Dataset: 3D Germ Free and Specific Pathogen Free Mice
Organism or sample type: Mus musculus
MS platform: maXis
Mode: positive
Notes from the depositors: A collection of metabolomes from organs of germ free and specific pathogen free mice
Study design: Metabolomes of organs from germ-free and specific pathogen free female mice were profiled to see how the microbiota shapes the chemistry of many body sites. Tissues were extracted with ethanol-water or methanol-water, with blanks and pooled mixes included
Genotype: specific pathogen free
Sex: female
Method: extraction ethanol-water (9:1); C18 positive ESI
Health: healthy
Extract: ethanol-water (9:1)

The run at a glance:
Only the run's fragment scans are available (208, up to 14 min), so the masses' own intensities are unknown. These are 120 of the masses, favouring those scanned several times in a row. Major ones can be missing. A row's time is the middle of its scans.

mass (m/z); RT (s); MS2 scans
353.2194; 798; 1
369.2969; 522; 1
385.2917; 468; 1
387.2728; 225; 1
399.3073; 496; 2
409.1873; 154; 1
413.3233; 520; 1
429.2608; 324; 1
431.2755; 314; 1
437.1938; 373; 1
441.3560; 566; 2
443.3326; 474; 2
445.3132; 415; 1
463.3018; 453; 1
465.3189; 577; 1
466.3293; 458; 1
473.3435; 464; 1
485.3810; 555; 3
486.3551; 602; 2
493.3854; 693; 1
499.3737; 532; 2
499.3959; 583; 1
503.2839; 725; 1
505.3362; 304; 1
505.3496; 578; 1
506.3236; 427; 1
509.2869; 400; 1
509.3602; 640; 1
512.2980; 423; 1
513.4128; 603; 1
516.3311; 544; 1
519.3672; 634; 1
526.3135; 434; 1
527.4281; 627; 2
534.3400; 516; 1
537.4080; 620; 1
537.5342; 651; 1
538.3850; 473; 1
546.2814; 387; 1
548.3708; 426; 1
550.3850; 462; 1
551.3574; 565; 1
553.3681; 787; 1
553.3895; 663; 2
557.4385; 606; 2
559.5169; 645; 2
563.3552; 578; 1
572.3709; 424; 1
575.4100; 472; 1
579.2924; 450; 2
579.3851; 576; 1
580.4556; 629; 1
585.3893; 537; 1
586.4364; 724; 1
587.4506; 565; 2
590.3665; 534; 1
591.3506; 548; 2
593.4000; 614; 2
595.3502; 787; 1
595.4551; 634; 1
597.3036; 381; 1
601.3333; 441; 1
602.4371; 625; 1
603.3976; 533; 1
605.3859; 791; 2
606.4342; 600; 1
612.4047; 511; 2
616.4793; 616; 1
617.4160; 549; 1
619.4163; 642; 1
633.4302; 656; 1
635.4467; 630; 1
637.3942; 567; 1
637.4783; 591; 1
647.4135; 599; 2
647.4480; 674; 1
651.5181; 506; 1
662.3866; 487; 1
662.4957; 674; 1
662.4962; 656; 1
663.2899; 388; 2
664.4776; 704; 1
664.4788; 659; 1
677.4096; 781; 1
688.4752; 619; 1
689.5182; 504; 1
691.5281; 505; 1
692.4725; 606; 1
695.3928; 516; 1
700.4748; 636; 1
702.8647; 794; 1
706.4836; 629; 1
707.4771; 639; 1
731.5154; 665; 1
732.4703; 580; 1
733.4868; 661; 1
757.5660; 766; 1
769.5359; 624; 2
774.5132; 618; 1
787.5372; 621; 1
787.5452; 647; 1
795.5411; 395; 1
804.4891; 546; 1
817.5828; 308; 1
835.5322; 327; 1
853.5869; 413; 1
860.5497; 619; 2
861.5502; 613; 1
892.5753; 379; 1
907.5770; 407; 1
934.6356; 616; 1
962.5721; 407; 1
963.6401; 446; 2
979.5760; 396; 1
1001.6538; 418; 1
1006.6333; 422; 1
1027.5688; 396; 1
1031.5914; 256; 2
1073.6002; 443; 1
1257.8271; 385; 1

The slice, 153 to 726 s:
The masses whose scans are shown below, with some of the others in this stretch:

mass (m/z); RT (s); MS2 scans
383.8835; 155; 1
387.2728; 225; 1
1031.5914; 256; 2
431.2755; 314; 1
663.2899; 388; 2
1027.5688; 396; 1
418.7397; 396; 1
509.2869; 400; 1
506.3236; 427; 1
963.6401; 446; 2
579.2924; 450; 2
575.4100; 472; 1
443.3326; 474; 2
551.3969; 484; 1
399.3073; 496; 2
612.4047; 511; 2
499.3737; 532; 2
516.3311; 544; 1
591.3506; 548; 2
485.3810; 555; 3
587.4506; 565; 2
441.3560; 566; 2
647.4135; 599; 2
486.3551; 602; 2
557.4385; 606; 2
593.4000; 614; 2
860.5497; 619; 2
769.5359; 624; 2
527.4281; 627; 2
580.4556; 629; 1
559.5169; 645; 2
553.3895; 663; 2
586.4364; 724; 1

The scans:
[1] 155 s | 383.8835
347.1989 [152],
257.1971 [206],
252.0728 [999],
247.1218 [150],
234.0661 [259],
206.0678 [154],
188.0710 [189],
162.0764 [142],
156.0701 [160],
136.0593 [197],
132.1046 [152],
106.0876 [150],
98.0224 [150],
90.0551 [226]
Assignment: By mass alone: 90.0551 C3H8NO2+.

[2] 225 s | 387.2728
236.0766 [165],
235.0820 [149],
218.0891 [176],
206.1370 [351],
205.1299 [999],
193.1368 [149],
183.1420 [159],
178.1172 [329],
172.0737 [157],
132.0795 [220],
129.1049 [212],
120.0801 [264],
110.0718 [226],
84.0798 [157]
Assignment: Ion formula probably C20H36N4NaO2+. This scan alone may not settle the call.

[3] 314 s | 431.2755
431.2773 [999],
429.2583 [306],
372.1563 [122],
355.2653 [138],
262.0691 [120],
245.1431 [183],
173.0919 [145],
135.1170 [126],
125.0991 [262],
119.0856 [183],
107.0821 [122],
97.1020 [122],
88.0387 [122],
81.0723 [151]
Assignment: Ion formula probably C24H40NaO5+. This scan alone may not settle the call.

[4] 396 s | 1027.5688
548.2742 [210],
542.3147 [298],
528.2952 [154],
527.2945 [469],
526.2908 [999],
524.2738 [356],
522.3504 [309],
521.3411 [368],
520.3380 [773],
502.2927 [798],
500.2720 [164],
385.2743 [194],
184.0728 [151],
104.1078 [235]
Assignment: By mass alone: 104.1078 C5H14NO+. Often a marker: 104.1078 (choline); isomers are possible.

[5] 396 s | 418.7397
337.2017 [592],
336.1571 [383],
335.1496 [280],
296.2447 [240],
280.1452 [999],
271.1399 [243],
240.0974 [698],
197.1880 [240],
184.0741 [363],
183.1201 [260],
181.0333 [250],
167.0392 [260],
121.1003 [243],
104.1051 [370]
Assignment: By mass alone: 121.1003 C9H13+.

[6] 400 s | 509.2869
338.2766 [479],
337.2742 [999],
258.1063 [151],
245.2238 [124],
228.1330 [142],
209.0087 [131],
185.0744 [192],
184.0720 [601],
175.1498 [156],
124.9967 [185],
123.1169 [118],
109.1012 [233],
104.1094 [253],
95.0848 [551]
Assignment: By mass alone: 123.1169 C9H15+, 109.1012 C8H13+, 95.0848 C7H11+.

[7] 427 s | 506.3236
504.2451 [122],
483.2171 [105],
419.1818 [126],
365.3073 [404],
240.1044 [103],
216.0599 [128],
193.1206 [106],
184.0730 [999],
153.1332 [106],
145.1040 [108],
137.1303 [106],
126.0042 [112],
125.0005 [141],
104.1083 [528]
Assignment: Precursor loses C2H8NO4P to 365.3073. Fragments: 184.0730 C5H15NO4P+, 125.0005 C2H6O4P+. The ion is C25H49NO7P+.

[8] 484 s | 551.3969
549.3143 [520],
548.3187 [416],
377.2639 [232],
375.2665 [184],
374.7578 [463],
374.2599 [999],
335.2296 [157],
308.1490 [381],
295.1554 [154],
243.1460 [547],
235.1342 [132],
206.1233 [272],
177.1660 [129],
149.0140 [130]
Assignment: Unknown.

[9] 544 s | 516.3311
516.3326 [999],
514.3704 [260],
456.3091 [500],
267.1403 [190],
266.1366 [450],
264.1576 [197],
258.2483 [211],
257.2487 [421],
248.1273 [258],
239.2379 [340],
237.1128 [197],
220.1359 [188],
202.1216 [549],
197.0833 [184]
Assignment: Precursor loses C2H4O2 to 456.3091.

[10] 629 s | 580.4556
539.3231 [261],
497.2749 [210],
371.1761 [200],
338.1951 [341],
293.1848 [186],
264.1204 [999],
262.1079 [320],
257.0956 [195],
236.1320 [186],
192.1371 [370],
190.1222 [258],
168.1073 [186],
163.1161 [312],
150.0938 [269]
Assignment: Ion formula probably C34H62NO6+. Another ion of the same compound would help confirm this.

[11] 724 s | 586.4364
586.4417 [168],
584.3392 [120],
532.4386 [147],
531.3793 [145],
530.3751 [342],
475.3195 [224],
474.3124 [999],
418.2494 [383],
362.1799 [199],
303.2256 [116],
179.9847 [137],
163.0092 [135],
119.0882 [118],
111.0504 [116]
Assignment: Precursor loses C4H8 to 530.3751. Fragments: 530.3751 C34H48N3O2+, 474.3124 C30H40N3O2+, 418.2494 C26H32N3O2+. Ion formula probably C38H56N3O2+.

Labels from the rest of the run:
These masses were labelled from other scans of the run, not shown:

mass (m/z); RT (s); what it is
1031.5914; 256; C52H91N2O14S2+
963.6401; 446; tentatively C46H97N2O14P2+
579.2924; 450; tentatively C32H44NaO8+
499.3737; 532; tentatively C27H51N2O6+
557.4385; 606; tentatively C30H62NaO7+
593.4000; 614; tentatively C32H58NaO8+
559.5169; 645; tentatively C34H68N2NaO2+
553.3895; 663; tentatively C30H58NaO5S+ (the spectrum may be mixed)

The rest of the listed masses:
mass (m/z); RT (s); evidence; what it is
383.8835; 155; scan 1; unknown
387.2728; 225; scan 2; tentatively C20H36N4NaO2+
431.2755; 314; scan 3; tentatively C24H40NaO5+
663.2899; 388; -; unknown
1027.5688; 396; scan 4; unknown
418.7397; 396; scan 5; unknown
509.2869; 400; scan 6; unknown
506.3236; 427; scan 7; probably C25H49NO7P+
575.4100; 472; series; likely a PEG-type polymer or detergent, one of a series 44.026 Da apart in neutral mass
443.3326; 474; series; likely a PEG-type polymer or detergent, one of a series 44.026 Da apart in neutral mass
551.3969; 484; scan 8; unknown
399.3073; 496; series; likely a PEG-type polymer or detergent, one of a series 44.026 Da apart in neutral mass
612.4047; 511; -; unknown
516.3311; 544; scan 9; unknown
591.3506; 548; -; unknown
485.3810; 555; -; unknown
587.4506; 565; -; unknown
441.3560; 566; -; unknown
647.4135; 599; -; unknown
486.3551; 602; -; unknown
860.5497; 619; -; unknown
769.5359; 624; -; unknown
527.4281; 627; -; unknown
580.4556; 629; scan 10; tentatively C34H62NO6+
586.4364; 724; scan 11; tentatively C38H56N3O2+